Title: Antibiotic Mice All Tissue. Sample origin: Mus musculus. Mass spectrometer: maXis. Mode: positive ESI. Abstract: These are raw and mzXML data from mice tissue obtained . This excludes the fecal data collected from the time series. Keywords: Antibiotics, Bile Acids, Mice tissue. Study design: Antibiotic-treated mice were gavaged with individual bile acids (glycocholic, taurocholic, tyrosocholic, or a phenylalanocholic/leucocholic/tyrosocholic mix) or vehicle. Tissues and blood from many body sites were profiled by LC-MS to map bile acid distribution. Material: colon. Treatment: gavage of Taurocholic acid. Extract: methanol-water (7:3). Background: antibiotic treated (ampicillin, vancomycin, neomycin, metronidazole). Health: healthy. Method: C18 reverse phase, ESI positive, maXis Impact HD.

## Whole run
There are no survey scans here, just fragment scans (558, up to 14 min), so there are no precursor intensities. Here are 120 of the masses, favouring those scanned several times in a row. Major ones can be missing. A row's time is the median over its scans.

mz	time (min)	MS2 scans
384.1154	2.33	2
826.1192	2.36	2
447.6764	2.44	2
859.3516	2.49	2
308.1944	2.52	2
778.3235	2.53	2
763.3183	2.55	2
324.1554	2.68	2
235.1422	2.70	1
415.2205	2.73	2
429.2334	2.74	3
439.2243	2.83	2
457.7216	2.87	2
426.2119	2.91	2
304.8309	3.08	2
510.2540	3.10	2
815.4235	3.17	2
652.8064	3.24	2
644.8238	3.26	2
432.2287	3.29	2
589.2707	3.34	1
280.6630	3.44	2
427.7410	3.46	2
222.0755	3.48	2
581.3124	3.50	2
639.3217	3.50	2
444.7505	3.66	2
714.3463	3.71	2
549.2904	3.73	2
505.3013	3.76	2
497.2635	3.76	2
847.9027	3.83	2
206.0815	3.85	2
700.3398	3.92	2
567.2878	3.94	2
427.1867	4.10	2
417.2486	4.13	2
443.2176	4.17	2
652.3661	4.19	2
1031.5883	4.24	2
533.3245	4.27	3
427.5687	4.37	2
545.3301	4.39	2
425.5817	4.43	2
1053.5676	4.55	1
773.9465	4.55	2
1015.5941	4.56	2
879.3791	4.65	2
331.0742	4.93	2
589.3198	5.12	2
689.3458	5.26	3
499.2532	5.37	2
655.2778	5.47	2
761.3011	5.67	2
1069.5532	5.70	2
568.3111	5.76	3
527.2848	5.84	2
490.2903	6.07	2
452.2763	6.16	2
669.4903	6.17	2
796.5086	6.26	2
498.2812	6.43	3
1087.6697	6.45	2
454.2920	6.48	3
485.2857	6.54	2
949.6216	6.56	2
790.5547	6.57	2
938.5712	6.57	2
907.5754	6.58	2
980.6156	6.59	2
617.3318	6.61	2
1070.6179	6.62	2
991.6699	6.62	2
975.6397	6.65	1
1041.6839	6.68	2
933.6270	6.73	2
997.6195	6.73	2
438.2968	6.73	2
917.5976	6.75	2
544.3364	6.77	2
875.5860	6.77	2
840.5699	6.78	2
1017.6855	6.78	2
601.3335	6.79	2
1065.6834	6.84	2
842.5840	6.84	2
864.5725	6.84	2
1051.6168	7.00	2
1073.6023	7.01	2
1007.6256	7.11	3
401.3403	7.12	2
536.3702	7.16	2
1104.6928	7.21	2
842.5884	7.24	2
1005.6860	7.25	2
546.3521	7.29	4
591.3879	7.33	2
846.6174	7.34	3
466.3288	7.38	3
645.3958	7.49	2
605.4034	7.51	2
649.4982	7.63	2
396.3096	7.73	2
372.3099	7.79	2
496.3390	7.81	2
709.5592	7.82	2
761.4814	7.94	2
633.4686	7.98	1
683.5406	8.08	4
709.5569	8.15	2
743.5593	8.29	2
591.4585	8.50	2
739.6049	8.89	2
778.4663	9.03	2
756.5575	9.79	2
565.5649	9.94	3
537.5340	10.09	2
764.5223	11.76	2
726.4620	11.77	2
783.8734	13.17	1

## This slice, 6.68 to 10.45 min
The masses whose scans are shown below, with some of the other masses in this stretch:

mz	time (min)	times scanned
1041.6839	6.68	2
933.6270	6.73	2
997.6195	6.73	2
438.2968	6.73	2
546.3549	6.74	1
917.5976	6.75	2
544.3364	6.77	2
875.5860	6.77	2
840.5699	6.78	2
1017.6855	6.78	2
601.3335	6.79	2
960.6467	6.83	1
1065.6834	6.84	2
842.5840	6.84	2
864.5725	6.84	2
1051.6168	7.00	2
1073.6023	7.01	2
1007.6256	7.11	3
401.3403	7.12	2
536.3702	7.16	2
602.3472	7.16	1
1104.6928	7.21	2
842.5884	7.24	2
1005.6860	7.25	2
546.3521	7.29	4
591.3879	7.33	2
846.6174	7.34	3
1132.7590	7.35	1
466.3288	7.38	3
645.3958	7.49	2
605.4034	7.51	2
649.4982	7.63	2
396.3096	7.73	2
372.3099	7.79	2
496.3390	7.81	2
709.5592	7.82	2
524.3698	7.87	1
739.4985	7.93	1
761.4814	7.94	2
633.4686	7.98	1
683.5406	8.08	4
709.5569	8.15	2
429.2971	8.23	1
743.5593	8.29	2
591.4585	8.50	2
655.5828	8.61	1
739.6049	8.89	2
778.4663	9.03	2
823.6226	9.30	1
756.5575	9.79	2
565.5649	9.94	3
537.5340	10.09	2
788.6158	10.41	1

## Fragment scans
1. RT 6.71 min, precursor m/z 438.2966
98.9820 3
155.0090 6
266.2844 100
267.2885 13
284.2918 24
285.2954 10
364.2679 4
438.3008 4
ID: A weak lead: LPE O-16:1, C21H44NO6P, [M+H]+. A better scan would help confirm this.
Peaks: 438.3008 precursor | 266.2844 C18H36N+ | 155.0090 C3H8O5P+

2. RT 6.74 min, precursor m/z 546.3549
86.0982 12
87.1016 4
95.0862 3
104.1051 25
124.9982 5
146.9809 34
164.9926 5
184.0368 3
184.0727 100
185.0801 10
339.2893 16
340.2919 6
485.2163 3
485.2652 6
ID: C28H53NO7P+; most likely C28H52NO7P as [M+H]+. No structure assigned. Class: Glycerophospholipids. A better scan would help confirm this.
Peaks: 339.2893 C21H39O3+ | 185.0801 C9H13O4+ | 184.0727 C5H15NO4P+

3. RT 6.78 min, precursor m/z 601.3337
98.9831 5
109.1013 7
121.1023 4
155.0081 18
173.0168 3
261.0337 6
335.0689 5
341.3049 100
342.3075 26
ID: Likely the lipid LPI 18:0 (C27H53O12P, [M+H]+). A better scan would help confirm this.
Peaks: 341.3049 C21H41O3+ | 109.1013 C8H13+ | 98.9831 H4O4P+

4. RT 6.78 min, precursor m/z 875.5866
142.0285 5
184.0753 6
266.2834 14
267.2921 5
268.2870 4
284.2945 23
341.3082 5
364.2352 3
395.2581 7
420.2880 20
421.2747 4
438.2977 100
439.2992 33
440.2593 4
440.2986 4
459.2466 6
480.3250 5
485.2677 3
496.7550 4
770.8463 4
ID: Comes out with scan 1, and the two masses fit one molecule, C21H44NO6P, as [M+H]+ there and [2M+H]+ here. A weak lead: LPE O-16:1, C21H44NO6P, [2M+H]+. Another ion of the same compound would help confirm this.
Peaks: 480.3250 C34H42NO+ | 440.2986 C24H42NO6+ | 284.2945 C18H38NO+ | 266.2834 C18H36N+ | 184.0753 C12H10NO+

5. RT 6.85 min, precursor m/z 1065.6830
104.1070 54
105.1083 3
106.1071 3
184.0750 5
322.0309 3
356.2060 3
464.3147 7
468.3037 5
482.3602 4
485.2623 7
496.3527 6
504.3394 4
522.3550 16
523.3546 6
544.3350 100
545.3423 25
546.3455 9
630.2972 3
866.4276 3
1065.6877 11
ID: The ion is C52H104N2NaO14P2+. Much of the strong signal is not assigned to this ion.

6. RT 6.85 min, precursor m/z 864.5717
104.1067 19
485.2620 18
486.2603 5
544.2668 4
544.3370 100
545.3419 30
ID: Ion formula probably C48H83NO10P+. A better scan would help confirm this.
Peaks: 544.3370 C28H51NO7P+ | 486.2603 C24H41NO7P+ | 104.1067 C5H14NO+

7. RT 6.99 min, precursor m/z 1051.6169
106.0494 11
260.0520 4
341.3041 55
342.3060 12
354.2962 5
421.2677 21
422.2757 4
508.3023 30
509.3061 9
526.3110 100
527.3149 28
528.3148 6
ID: The ion is C48H97N2O18P2+.

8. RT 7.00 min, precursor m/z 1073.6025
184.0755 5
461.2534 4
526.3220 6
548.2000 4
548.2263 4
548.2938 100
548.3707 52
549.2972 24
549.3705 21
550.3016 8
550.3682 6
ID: Ion formula probably C48H96N2NaO18P2+. A better scan would help confirm this. Much of the strong signal is not assigned to this ion.

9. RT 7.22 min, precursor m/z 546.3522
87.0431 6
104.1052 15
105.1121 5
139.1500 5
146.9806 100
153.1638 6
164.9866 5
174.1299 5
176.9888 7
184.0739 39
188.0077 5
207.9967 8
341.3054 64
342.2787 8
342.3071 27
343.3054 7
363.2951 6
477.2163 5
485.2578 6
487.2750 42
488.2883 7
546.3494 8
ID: Likely the lipid LPC 18:0 (C26H54NO7P, [M+Na]+).
Peaks: 546.3494 precursor | 342.2787 C23H36NO+ | 341.3054 C21H41O3+ | 207.9967 C3H8NNaO6P+ | 188.0077 C4H8NNaO4P+ | 153.1638 C11H21+ | 146.9806 C2H5NaO4P+ | 87.0431 C4H7O2+

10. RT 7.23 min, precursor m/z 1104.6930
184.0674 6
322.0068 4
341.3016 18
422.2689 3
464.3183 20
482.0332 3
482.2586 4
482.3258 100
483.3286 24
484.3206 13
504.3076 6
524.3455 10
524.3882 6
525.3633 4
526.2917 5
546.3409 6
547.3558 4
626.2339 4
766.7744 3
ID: A weak lead: LPC 20:4, C28H50NO7P, [2M+NH4]+. Another ion of the same compound would help confirm this.

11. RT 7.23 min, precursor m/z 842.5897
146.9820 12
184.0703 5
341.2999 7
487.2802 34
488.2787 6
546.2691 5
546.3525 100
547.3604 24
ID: Ion formula probably C46H85NO10P+. A better scan would help confirm this.
Peaks: 546.3525 C28H53NO7P+ | 487.2802 C25H44O7P+

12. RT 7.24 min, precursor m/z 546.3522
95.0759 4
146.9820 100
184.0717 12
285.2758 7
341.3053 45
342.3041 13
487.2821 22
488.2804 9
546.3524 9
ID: Likely the lipid LPC 18:0 (C26H54NO7P, [M+Na]+).
Peaks: 546.3524 precursor | 341.3053 C21H41O3+ | 146.9820 C2H5NaO4P+

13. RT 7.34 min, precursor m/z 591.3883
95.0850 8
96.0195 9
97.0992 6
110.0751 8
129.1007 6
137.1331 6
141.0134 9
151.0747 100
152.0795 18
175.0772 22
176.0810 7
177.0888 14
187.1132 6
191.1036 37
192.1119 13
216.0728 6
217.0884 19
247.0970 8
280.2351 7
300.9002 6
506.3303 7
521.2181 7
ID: Ion formula probably C34H55O8+. A better scan would help confirm this. Much of the strong signal is not assigned to this ion.

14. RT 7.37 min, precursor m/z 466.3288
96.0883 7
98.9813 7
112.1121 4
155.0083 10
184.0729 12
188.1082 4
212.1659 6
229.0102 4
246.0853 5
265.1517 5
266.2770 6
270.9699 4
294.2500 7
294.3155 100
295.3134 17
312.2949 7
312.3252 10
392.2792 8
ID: Likely the lipid LPE O-18:1 (C23H48NO6P, [M+H]+). A better scan would help confirm this.
Peaks: 312.3252 C20H42NO+ | 294.3155 C20H40N+ | 184.0729 C5H15NO4P+ | 112.1121 C7H14N+

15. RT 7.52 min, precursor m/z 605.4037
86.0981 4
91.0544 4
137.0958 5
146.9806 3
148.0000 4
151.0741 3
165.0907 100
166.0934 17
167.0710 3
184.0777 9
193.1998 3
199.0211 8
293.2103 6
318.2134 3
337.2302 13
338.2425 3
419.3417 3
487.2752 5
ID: C35H57O8+; most likely C35H56O8 as [M+H]+. No structure assigned. Class: Prenol lipids.
Peaks: 293.2103 C18H29O3+ | 165.0907 C10H13O2+ | 137.0958 C9H13O+

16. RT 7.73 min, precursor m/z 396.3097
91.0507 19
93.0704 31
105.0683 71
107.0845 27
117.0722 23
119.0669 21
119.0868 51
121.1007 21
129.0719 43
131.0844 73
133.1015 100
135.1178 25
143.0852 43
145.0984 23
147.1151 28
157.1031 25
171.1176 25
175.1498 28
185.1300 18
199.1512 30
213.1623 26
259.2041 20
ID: A weak lead: MG 20:4, C23H38O4, [M+NH4]+.

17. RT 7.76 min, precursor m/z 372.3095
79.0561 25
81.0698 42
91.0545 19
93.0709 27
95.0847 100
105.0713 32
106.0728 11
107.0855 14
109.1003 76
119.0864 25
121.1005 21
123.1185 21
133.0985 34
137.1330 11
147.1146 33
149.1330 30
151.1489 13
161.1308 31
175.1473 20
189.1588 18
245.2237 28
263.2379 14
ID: Likely the lipid MG 18:2 (C21H38O4, [M+NH4]+).
Peaks: 175.1473 C13H19+ | 149.1330 C11H17+ | 137.1330 C10H17+ | 121.1005 C9H13+ | 109.1003 C8H13+ | 107.0855 C8H11+ | 95.0847 C7H11+ | 91.0545 C7H7+ | 81.0698 C6H9+

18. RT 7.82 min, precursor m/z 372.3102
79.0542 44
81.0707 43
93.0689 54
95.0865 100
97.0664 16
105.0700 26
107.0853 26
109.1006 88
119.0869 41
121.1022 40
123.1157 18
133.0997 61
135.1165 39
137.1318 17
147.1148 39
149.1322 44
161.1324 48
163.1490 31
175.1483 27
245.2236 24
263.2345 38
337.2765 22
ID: The ion is C21H42NO4+.

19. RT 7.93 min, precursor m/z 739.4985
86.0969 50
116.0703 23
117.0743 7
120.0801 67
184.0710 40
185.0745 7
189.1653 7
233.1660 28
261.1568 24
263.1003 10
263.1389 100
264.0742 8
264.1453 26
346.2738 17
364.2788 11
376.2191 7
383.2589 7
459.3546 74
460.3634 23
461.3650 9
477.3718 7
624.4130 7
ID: Small ions: 120.0801 C8H10N+, 116.0703 C5H10NO2+, 86.0969 C5H12N+. Commonly read as 120.0801 (phenylalanine immonium), though other structures fit. Formula: undetermined. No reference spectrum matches.

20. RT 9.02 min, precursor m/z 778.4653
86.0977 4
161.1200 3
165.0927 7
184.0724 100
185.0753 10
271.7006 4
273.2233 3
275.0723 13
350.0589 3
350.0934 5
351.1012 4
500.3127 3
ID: A weak lead: PS 36:7, C42H68NO10P, [M+H]+.
Peaks: 350.0934 C20H17NO3P+ | 184.0724 C5H15NO4P+

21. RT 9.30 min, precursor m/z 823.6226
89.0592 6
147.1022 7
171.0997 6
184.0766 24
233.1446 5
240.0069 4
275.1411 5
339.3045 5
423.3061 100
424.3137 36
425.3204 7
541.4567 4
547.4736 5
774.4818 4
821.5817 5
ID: Ion formula probably C46H88NaO10+.
Peaks: 541.4567 C34H62NaO3+ | 425.3204 C32H41+ | 423.3061 C23H44NaO5+ | 339.3045 C25H39+

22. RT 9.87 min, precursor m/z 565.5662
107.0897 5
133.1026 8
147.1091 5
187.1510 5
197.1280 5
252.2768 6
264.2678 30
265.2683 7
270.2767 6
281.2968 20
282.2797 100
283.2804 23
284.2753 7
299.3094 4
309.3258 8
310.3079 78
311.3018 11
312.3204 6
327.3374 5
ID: Ion formula probably C36H73N2O2+. A better scan would help confirm this.

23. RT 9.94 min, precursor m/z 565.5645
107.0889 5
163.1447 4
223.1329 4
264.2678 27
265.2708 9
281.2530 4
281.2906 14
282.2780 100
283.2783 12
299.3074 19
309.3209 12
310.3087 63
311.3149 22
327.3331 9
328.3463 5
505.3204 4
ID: Tentatively N-[2-(hexadecanoylamino)ethyl]octadecanamide, CCCCCCCCCCCCCCCCCC(=O)NCCNC(=O)CCCCCCCCCCCCCCC or a related isomer (C36H72N2O2, [M+H]+). A better scan would help confirm this.
Peaks: 310.3087 C20H40NO+ | 282.2780 C18H36NO+ | 264.2678 C18H34N+

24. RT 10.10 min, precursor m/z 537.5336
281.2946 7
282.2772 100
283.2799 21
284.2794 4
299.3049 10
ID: Tentatively N-[2-(hexadecanoylamino)ethyl]hexadecanamide, CCCCCCCCCCCCCCCC(=O)NCCNC(=O)CCCCCCCCCCCCCCC or a related isomer (C34H68N2O2, [M+H]+). Class: Fatty Acyls.
Peaks: 299.3049 C18H39N2O+ | 282.2772 C18H36NO+ | 281.2946 C18H37N2+

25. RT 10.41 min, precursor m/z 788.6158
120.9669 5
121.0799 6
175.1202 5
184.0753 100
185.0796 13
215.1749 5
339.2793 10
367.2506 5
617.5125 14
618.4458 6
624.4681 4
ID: C44H87NO8P+; most likely C44H86NO8P as [M+H]+. No structure assigned. Class: Glycerophospholipids.
Peaks: 618.4458 C33H65NO7P+ | 184.0753 C12H10NO+

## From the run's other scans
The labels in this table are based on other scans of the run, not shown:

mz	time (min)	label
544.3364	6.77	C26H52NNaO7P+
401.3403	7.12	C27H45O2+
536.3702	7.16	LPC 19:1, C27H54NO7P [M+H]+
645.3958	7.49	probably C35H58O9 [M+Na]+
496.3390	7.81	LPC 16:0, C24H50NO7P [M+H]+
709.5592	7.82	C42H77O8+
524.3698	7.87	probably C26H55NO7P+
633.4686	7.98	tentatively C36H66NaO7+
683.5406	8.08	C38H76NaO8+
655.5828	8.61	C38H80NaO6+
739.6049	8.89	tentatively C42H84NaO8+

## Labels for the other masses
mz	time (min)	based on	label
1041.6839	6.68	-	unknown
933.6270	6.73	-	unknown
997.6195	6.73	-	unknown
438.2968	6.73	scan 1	tentatively LPE O-16:1, C21H44NO6P [M+H]+
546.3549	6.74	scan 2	probably C28H52NO7P [M+H]+
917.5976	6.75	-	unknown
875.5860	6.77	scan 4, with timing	probably [2M+H]+ of the molecule that gives 438.2968 (tentatively LPE O-16:1)
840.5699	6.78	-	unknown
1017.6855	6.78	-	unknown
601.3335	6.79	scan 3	likely LPI 18:0, C27H53O12P [M+H]+
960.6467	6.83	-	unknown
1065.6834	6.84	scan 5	probably C52H104N2NaO14P2+ (the spectrum may be mixed)
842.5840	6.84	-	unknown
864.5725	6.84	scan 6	tentatively C48H83NO10P+
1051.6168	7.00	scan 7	probably C48H97N2O18P2+
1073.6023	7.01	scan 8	tentatively C48H96N2NaO18P2+ (the spectrum may be mixed)
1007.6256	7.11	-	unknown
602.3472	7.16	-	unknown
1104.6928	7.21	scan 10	tentatively LPC 20:4, C28H50NO7P [2M+NH4]+
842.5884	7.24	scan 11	tentatively C46H85NO10P+
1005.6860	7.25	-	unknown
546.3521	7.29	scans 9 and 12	likely LPC 18:0, C26H54NO7P [M+Na]+
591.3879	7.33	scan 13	tentatively C34H55O8+ (the spectrum may be mixed)
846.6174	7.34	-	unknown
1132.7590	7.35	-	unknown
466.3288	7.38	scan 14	likely LPE O-18:1, C23H48NO6P [M+H]+
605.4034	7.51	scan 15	probably C35H56O8 [M+H]+
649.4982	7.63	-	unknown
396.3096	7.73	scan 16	tentatively MG 20:4, C23H38O4 [M+NH4]+
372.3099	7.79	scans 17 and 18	likely MG 18:2, C21H38O4 [M+NH4]+
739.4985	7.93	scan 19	unknown
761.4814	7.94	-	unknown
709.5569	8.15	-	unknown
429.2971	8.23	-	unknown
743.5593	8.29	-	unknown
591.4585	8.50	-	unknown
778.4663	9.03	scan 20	tentatively PS 36:7, C42H68NO10P [M+H]+
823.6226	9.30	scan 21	tentatively C46H88NaO10+
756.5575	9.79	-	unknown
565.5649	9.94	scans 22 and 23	tentatively N-[2-(hexadecanoylamino)ethyl]octadecanamide or an isomer, C36H72N2O2 [M+H]+, usually a lab contaminant
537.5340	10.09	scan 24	tentatively N-[2-(hexadecanoylamino)ethyl]hexadecanamide or an isomer, C34H68N2O2 [M+H]+, usually a lab contaminant
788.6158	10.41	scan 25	probably C44H86NO8P [M+H]+

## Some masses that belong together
- At 6.73 min, 2 masses probably come from one molecule, tentatively LPE O-16:1 (C21H44NO6P): 438.2968 [M+H]+ and 875.5860 [2M+H]+.